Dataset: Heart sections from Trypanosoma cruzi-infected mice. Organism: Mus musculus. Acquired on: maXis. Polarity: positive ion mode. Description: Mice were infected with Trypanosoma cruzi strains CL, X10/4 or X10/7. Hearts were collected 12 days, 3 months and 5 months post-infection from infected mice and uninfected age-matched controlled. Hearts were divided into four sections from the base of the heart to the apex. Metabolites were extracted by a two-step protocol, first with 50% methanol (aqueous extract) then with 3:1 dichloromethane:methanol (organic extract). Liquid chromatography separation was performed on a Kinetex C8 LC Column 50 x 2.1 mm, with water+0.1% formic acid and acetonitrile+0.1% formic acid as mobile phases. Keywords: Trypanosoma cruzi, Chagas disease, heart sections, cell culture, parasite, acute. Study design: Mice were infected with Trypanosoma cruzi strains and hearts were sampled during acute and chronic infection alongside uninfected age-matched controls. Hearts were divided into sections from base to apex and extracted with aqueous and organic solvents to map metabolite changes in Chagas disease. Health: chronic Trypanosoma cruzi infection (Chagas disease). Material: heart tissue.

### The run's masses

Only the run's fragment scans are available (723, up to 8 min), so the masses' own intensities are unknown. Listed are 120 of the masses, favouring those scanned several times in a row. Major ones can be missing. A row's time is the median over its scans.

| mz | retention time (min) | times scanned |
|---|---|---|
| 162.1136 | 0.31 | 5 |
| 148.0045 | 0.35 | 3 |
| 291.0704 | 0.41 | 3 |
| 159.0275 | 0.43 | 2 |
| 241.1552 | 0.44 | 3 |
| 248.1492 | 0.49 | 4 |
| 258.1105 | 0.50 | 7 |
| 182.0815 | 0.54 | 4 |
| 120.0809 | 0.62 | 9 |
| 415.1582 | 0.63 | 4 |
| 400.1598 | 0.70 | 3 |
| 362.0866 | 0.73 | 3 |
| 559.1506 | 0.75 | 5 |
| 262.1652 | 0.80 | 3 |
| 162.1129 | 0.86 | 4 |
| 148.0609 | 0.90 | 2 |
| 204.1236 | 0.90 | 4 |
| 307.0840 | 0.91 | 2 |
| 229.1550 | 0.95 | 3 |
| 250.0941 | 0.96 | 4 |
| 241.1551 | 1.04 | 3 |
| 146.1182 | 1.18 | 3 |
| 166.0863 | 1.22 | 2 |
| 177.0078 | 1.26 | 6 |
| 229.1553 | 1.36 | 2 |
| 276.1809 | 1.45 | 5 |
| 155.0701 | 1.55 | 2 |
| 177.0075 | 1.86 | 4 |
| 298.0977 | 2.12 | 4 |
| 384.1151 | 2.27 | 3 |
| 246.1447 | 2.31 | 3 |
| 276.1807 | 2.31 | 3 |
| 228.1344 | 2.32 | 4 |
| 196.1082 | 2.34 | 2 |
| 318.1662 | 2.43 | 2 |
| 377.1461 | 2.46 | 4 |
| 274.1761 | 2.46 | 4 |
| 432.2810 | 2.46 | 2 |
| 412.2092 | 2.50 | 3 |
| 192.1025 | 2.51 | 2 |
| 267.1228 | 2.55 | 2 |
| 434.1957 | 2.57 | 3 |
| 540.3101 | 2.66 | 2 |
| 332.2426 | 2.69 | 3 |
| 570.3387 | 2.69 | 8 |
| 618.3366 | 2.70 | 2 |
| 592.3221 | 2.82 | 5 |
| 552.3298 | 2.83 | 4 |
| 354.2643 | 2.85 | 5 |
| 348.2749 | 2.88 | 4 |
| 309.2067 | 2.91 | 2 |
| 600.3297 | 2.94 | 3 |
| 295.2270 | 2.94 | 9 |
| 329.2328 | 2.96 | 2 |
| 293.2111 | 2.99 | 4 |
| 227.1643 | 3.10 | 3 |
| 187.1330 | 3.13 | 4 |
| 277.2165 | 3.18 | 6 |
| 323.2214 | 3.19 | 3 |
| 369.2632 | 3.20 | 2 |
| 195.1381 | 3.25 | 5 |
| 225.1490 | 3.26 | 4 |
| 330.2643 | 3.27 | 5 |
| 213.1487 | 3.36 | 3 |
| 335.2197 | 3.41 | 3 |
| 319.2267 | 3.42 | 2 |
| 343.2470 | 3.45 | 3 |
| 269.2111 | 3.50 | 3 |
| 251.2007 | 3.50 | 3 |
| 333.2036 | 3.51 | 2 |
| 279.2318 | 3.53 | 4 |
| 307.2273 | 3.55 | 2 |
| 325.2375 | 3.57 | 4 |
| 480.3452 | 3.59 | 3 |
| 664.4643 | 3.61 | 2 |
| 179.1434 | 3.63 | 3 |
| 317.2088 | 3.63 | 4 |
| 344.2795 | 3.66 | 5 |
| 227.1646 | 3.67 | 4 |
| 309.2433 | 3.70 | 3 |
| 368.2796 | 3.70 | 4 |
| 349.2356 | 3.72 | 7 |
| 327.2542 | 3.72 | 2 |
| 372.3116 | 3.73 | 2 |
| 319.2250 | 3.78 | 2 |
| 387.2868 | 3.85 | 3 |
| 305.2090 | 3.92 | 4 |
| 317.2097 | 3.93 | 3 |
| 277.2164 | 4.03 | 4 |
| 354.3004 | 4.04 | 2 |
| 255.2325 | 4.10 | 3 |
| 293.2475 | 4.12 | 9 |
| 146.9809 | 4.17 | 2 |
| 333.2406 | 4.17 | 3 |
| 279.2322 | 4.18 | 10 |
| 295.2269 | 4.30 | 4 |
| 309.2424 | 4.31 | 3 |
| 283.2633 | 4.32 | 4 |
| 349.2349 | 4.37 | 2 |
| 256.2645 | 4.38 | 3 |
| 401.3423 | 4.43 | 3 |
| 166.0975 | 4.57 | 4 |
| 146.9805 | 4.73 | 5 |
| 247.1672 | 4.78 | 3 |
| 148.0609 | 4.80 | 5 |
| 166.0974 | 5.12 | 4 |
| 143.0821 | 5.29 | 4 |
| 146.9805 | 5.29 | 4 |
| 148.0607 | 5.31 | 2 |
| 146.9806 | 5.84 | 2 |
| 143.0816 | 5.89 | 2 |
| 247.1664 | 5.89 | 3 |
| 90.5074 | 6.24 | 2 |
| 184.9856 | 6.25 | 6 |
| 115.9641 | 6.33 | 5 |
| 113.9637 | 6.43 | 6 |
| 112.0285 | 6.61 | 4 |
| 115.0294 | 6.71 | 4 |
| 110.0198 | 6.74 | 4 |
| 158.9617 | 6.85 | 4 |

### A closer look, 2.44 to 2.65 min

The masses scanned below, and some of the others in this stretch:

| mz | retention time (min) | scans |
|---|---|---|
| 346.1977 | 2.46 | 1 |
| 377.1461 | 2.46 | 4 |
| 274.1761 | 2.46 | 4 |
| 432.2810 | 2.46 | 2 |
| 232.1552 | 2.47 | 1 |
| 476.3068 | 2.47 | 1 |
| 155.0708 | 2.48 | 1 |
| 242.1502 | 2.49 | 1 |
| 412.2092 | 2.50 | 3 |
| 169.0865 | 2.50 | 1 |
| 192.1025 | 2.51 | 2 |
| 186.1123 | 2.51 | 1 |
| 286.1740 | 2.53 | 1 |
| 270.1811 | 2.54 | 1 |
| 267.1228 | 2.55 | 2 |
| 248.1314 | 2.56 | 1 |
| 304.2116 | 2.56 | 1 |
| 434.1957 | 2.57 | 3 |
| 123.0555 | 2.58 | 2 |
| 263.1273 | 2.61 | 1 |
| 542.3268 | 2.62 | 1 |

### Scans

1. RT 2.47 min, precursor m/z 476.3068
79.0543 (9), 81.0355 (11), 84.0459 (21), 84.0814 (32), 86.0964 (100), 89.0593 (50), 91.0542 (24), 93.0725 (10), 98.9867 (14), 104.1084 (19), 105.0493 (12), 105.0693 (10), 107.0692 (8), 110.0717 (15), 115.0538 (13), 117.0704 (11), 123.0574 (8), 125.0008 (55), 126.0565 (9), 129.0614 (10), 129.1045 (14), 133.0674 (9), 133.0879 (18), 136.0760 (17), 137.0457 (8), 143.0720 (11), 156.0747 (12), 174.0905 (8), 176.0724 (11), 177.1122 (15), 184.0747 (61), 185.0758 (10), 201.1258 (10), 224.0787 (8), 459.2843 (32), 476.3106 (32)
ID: Low-mass fragments fit 126.0565 C6H8NO2+, 117.0704 C9H9+, 107.0692 C4H11O3+, 104.1084 C5H14NO+, 89.0593 C4H9O2+, 86.0964 C5H12N+, 84.0814 C5H10N+, 84.0459 C4H6NO+. Commonly read as 104.1084 (choline), 89.0593 (polyethylene glycol unit), 84.0814 (lysine or pipecolate immonium), though other structures fit.

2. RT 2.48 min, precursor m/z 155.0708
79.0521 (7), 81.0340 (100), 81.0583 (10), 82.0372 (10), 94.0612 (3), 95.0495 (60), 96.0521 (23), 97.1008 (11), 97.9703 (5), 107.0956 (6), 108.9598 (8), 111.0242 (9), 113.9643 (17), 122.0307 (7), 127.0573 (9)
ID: C8H11O3+; most likely C8H10O3 as [M+H]+. No structure assigned. (p = 0.87).
Fragment ions: m/z 81.0340 C5H5O+ loss of C3H6O2; m/z 95.0495 C6H7O+ loss of C2H4O2
Ranked candidates for C8H10O3 [M+H]+: methyl 3-(furan-3-yl)propanoate, COC(=O)CCc1ccoc1, p=0.05; Furfuryl propionate, CCC(=O)OCc1ccco1, p=0.05; 2-(oxetan-2-yloxymethyl)furan, c1coc(COC2CCO2)c1, p=0.04; not listed, p=0.86

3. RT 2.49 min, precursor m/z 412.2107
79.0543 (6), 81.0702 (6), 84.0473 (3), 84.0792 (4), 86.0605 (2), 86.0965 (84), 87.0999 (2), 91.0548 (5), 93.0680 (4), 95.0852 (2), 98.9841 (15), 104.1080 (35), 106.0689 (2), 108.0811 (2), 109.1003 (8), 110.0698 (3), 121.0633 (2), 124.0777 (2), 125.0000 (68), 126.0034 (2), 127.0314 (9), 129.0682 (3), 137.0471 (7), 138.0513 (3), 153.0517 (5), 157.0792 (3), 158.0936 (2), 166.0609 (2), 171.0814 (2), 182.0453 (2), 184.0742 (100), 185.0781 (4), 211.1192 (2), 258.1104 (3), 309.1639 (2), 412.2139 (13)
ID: A weak lead: LPC 9:1;O, C17H34NO8P, [M+H]+. (p = 0.50).
Fragment ions: m/z 79.0543 C6H7+; m/z 81.0702 C6H9+; m/z 84.0792 C5H10N+; m/z 86.0965 C5H12N+; m/z 91.0548 C7H7+; m/z 98.9841 H4O4P+; m/z 104.1080 C5H14NO+; m/z 109.1003 C8H13+; m/z 125.0000 C2H6O4P+; m/z 412.2139 C17H35NO8P+ precursor

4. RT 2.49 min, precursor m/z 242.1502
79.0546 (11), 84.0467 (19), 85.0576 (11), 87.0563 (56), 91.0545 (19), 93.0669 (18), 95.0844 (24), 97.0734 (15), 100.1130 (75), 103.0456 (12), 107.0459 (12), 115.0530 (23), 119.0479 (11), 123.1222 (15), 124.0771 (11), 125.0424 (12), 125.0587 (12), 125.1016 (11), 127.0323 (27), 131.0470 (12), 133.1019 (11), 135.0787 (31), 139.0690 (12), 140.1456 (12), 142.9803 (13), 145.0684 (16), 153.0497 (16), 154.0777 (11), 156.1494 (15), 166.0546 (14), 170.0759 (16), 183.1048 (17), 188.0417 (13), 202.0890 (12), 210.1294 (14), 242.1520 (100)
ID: Formula candidates: C11H20N3O3+, score 0.14. Neutral losses: C3H2O3 to 156.1494. Low-mass fragments fit 133.1019 C10H13+, 124.0771 C7H10NO+, 100.1130 C6H14N+, 91.0545 C7H7+, 87.0563 C3H7N2O+, 79.0546 C6H7+. Commonly read as 91.0545 (benzyl or tropylium), though other structures fit.

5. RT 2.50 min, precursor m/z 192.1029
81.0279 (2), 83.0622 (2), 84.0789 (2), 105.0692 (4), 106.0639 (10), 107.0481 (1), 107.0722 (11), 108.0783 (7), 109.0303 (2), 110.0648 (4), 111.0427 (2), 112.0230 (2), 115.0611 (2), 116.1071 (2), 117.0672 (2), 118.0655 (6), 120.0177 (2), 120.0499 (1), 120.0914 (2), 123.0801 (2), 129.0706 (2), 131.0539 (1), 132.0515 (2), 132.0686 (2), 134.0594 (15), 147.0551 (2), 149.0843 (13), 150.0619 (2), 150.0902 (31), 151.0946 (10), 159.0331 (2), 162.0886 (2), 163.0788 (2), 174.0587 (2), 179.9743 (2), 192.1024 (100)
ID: Ion formula probably C11H14NO2+. (p = 0.89).
Fragment ions: m/z 105.0692 C8H9+ loss of C3H5NO2; m/z 106.0639 C7H8N+ loss of C4H6O2; m/z 107.0481 C7H7O+ loss of C4H7NO; m/z 111.0427 C6H7O2+ loss of C5H7N; m/z 118.0655 C8H8N+ loss of C3H6O2; m/z 123.0801 C8H11O+ loss of C3H3NO; m/z 129.0706 C10H9+ loss of CH5NO2; m/z 134.0594 C8H8NO+ loss of C3H6O; m/z 150.0902 C9H12NO+ loss of C2H2O; m/z 192.1024 C11H14NO2+ precursor

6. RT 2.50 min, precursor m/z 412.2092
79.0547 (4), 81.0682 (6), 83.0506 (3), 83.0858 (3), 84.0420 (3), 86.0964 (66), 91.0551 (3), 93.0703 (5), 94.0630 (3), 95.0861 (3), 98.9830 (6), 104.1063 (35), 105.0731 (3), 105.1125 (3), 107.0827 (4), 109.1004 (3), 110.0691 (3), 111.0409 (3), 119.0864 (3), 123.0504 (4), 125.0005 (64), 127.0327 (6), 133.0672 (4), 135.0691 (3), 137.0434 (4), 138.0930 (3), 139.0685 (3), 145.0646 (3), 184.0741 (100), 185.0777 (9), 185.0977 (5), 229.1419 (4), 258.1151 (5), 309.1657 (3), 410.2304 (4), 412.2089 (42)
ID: A weak lead: LPC 9:1;O, C17H34NO8P, [M+H]+. (p = 0.86).
Fragment ions: m/z 79.0547 C6H7+; m/z 86.0964 C5H12N+; m/z 93.0703 C7H9+; m/z 98.9830 H4O4P+; m/z 104.1063 C5H14NO+; m/z 125.0005 C2H6O4P+; m/z 137.0434 C4H9O5+; m/z 185.0977 C13H13O+; m/z 412.2089 C17H35NO8P+ precursor

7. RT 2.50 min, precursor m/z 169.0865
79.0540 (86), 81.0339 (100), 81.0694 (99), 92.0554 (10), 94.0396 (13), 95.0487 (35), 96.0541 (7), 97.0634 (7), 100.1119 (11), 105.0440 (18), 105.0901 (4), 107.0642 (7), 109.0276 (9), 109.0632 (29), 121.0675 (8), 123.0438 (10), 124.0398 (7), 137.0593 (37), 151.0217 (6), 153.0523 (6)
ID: C9H13O3+; most likely C9H12O3 as [M+H]+. No structure assigned. (p = 0.84).
Fragment ions: m/z 79.0540 C6H7+ loss of C3H6O3; m/z 81.0339 C5H5O+ loss of C4H8O2; m/z 81.0694 C6H9+ loss of C3H4O3; m/z 95.0487 C6H7O+ loss of C3H6O2; m/z 97.0634 C6H9O+ loss of C3H4O2; m/z 109.0276 C6H5O2+ loss of C3H8O; m/z 123.0438 C7H7O2+ loss of C2H6O; m/z 137.0593 C8H9O2+ loss of CH4O

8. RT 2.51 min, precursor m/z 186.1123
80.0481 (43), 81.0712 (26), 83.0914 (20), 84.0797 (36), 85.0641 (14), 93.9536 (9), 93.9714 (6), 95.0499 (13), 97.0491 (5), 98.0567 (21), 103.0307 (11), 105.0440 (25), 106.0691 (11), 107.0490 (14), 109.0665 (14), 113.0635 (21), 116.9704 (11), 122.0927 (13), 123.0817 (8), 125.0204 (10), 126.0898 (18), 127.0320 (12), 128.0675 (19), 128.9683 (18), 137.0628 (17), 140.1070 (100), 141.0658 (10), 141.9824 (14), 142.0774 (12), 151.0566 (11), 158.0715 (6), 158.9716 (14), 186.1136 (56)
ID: Appears at about the same time as scan 7, and the two masses fit one molecule, C9H12O3, as [M+H]+ there and [M+NH4]+ here. So this ion is probably C9H16NO3+.
Fragment ions: m/z 80.0481 C5H6N+; m/z 81.0712 C6H9+; m/z 84.0797 C5H10N+; m/z 85.0641 C5H9O+; m/z 95.0499 C6H7O+ loss of C3H9NO2; m/z 107.0490 C7H7O+; m/z 109.0665 C7H9O+ loss of C2H7NO2; m/z 123.0817 C8H11O+ loss of CH5NO2; m/z 126.0898 C7H12NO+ loss of C2H4O2; m/z 140.1070 C8H14NO+ loss of CH2O2; m/z 186.1136 C9H16NO3+ precursor

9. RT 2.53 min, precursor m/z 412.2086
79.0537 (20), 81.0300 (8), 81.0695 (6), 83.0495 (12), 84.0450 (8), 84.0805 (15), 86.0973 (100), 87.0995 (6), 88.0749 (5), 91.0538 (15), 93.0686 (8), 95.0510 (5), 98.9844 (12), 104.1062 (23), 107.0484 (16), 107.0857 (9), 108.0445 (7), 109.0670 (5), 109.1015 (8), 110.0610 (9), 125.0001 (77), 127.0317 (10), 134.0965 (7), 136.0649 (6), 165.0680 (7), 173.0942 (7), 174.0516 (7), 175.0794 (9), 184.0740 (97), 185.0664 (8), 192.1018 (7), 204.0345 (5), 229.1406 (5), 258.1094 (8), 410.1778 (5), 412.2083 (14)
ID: A weak lead: LPC 9:1;O, C17H34NO8P, [M+H]+. (p = 0.84).
Fragment ions: m/z 79.0537 C6H7+; m/z 81.0695 C6H9+; m/z 83.0495 C5H7O+; m/z 84.0450 C4H6NO+; m/z 84.0805 C5H10N+; m/z 86.0973 C5H12N+; m/z 88.0749 C4H10NO+; m/z 91.0538 C7H7+; m/z 93.0686 C7H9+; m/z 98.9844 H4O4P+; m/z 104.1062 C5H14NO+; m/z 107.0484 C7H7O+; m/z 107.0857 C8H11+; m/z 108.0445 C6H6NO+; m/z 109.1015 C8H13+; m/z 110.0610 C6H8NO+; m/z 125.0001 C2H6O4P+; m/z 134.0965 C9H12N+; m/z 165.0680 C6H14O3P+; m/z 174.0516 C3H13NO5P+; m/z 184.0740 C5H15NO4P+; m/z 192.1018 C11H14NO2+; m/z 258.1094 C8H21NO6P+; m/z 412.2083 C17H35NO8P+ precursor

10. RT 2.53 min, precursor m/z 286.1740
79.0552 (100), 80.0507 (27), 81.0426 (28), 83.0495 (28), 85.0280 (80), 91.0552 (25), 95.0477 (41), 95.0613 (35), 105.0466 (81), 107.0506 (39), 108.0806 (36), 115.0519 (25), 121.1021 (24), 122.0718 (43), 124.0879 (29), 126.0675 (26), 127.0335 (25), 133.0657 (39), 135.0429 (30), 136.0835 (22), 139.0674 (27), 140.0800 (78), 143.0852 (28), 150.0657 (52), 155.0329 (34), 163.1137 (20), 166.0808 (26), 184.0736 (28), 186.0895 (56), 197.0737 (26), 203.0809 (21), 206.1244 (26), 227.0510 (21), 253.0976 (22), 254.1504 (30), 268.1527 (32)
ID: Low-mass fragments fit 80.0507 C5H6N+, 79.0552 C6H7+.

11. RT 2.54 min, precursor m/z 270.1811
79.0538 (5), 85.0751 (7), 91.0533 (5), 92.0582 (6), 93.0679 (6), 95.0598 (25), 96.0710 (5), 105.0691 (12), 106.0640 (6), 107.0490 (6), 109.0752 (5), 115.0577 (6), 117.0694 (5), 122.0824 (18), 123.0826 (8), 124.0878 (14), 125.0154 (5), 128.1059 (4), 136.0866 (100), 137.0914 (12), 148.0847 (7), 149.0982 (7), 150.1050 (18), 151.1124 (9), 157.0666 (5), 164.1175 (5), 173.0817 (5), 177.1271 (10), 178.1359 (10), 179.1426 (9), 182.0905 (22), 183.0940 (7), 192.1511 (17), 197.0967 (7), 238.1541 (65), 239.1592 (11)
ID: C13H24N3O3+; most likely C13H23N3O3 as [M+H]+. No structure assigned. (p = 0.80).
Fragment ions: m/z 79.0538 C6H7+; m/z 85.0751 C4H9N2+; m/z 91.0533 C7H7+; m/z 95.0598 C5H7N2+; m/z 105.0691 C8H9+; m/z 106.0640 C7H8N+; m/z 107.0490 C7H7O+; m/z 109.0752 C6H9N2+; m/z 117.0694 C9H9+; m/z 122.0824 C4H12NO3+; m/z 124.0878 C6H10N3+; m/z 128.1059 C7H14NO+; m/z 136.0866 C7H10N3+; m/z 151.1124 C10H15O+; m/z 164.1175 C9H14N3+; m/z 177.1271 C12H17O+ loss of CH7N3O2; m/z 179.1426 C12H19O+ loss of CH5N3O2; m/z 238.1541 C12H20N3O2+ loss of CH4O

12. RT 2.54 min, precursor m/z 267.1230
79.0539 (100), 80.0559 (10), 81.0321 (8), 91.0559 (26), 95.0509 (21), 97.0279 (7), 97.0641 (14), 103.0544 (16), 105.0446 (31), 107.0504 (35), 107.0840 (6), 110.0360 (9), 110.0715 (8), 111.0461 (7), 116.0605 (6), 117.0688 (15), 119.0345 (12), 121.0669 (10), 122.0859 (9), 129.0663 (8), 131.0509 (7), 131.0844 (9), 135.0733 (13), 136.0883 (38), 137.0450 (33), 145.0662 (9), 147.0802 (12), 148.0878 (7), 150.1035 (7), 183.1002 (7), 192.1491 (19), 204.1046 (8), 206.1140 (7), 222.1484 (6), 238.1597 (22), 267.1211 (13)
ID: Ion formula probably C14H19O5+. (p = 0.68).
Fragment ions: m/z 79.0539 C6H7+; m/z 81.0321 C5H5O+; m/z 91.0559 C7H7+; m/z 97.0279 C5H5O2+; m/z 97.0641 C6H9O+; m/z 103.0544 C8H7+; m/z 107.0504 C7H7O+; m/z 117.0688 C9H9+; m/z 119.0345 C4H7O4+; m/z 131.0844 C10H11+; m/z 137.0450 C4H9O5+; m/z 145.0662 C10H9O+; m/z 147.0802 C10H11O+; m/z 183.1002 C10H15O3+ loss of C4H4O2; m/z 267.1211 C14H19O5+ precursor

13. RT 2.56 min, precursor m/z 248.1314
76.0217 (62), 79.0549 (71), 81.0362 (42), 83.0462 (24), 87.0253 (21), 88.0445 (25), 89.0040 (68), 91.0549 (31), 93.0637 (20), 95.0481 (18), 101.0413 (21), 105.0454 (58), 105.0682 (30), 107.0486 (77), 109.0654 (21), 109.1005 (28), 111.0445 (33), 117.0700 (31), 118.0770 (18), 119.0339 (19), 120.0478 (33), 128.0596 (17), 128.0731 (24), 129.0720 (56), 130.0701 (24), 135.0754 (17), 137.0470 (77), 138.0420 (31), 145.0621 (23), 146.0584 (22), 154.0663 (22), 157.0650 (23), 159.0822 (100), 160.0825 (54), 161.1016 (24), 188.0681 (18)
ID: Unassigned.

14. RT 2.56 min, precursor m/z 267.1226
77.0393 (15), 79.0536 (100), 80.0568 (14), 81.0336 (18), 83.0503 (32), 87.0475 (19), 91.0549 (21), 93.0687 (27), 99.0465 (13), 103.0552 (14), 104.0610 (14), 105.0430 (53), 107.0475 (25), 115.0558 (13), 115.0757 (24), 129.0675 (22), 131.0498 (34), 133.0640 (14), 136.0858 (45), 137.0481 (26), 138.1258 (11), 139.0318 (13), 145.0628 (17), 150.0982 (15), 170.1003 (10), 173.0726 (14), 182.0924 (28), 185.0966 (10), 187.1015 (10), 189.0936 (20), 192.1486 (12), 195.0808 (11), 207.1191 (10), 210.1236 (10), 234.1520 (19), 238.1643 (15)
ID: Ion formula probably C14H19O5+.

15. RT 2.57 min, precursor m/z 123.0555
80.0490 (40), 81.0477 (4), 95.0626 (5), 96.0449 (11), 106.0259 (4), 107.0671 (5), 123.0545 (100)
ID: [M+H]+ of C6H6N2O; a weak lead is Nicotinamide, NC(=O)c1cccnc1 or something close to it. (p = 0.60). Class: Pyridines and derivatives.
Fragment ions: m/z 80.0490 C5H6N+ loss of HNCO; m/z 96.0449 C5H6NO+ loss of HCN; m/z 123.0545 C6H7N2O+ precursor
Ranked candidates for C6H6N2O [M+H]+: Nicotinamide, NC(=O)c1cccnc1, p=0.43; Isonicotinamide, NC(=O)c1ccncc1, p=0.04; not listed, p=0.53

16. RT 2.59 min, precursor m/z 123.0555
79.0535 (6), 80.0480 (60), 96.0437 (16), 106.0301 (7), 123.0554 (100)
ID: Likely Nicotinamide, NC(=O)c1cccnc1 (C6H6N2O, [M+H]+). (p = 0.87).
Fragment ions: m/z 80.0480 C5H6N+ loss of HNCO; m/z 96.0437 C5H6NO+ loss of HCN; m/z 106.0301 C6H4NO+ loss of NH3; m/z 123.0554 C6H7N2O+ precursor
Ranked candidates for C6H6N2O [M+H]+: Nicotinamide, NC(=O)c1cccnc1, p=0.87; not listed, p=0.13

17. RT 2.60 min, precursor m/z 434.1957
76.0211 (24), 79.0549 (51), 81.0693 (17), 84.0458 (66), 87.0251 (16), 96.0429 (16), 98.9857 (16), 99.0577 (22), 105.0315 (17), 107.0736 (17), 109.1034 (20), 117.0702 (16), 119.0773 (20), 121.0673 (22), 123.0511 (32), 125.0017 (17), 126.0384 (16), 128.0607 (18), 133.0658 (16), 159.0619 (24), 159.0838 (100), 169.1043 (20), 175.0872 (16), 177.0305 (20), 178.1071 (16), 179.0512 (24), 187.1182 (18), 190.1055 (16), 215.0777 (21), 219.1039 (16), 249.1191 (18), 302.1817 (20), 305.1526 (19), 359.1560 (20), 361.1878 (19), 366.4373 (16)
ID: C18H32N3O7S+; most likely C18H31N3O7S as [M+H]+. No structure assigned. (p = 0.92). Class: Carboxylic acids and derivatives. This scan alone may not settle the call.
Fragment ions: m/z 76.0211 C2H6NS+; m/z 79.0549 C6H7+; m/z 81.0693 C6H9+; m/z 84.0458 C4H6NO+; m/z 87.0251 C4H7S+; m/z 96.0429 C5H6NO+; m/z 117.0702 C9H9+; m/z 121.0673 C5H13OS+; m/z 133.0658 C9H9O+; m/z 159.0838 C8H15OS+; m/z 169.1043 C10H17S+; m/z 175.0872 C10H11N2O+; m/z 177.0305 C8H5N2O3+; m/z 178.1071 C7H16NO4+; m/z 302.1817 C15H28NO3S+; m/z 305.1526 C13H25N2O4S+; m/z 359.1560 C17H27O6S+ loss of CH5N3O
Ranked candidates for C18H31N3O7S [M+H]+: CCCCCC(=O)CCSCC(NC(=O)CCC(N)C(=O)O)C(=O)NCC(=O)O (in silico), p=0.13; CCCCCC(CC=O)SCC(NC(=O)CCC(N)C(=O)O)C(=O)NCC(=O)O, p=0.10; not listed, p=0.77

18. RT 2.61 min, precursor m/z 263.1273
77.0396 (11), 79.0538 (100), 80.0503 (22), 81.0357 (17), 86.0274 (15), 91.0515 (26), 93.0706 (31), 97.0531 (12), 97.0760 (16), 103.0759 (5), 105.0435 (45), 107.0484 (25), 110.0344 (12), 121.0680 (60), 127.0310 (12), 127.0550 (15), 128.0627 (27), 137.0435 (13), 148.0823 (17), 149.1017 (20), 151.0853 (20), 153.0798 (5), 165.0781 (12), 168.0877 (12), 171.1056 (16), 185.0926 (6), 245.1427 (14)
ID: Ion formula probably C15H19O4+. Some main peaks are unassigned, so the spectrum may be mixed.

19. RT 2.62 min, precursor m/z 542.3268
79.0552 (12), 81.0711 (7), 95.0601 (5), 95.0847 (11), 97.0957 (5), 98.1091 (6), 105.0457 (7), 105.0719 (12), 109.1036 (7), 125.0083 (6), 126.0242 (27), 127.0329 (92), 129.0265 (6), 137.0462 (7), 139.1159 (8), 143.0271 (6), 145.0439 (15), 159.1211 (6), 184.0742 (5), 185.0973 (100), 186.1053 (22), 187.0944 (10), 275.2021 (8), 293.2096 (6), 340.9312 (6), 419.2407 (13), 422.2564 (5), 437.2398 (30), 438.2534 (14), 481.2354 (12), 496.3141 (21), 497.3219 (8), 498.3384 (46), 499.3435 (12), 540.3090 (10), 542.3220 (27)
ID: Neutral losses: CO2 to 498.3384. Low-mass fragments fit 81.0711 C6H9+, 79.0552 C6H7+.

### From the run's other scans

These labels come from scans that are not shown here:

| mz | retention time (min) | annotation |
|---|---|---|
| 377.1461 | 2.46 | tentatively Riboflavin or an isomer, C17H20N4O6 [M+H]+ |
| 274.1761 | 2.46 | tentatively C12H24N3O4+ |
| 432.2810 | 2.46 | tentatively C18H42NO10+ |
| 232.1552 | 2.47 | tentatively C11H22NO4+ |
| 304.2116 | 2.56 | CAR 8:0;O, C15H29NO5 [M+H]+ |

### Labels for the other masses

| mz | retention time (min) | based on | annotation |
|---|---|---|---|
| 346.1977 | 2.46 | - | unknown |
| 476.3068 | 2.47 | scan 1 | unknown |
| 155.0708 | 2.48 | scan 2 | probably C8H10O3 [M+H]+ |
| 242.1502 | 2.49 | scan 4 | unknown |
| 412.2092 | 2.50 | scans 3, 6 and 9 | tentatively LPC 9:1;O, C17H34NO8P [M+H]+ |
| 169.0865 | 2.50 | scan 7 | probably C9H12O3 [M+H]+ |
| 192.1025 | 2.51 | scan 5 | tentatively C11H14NO2+ |
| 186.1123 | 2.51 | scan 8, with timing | probably [M+NH4]+ of the molecule that gives 169.0865 (C9H12O3) |
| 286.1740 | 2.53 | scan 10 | unknown |
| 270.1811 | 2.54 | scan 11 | probably C13H23N3O3 [M+H]+ |
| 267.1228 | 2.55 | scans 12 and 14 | tentatively C14H19O5+ |
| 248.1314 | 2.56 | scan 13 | unknown |
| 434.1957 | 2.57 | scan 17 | probably C18H31N3O7S [M+H]+ |
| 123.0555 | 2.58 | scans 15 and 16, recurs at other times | likely Nicotinamide, C6H6N2O [M+H]+ (perhaps background, or a peak's tail) |
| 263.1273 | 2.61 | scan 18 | tentatively C15H19O4+ (the spectrum may be mixed) |
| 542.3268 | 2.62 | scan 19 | unknown |

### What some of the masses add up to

- At 2.50 min, 2 masses probably come from one molecule, C9H12O3: 169.0865 [M+H]+ and 186.1123 [M+NH4]+.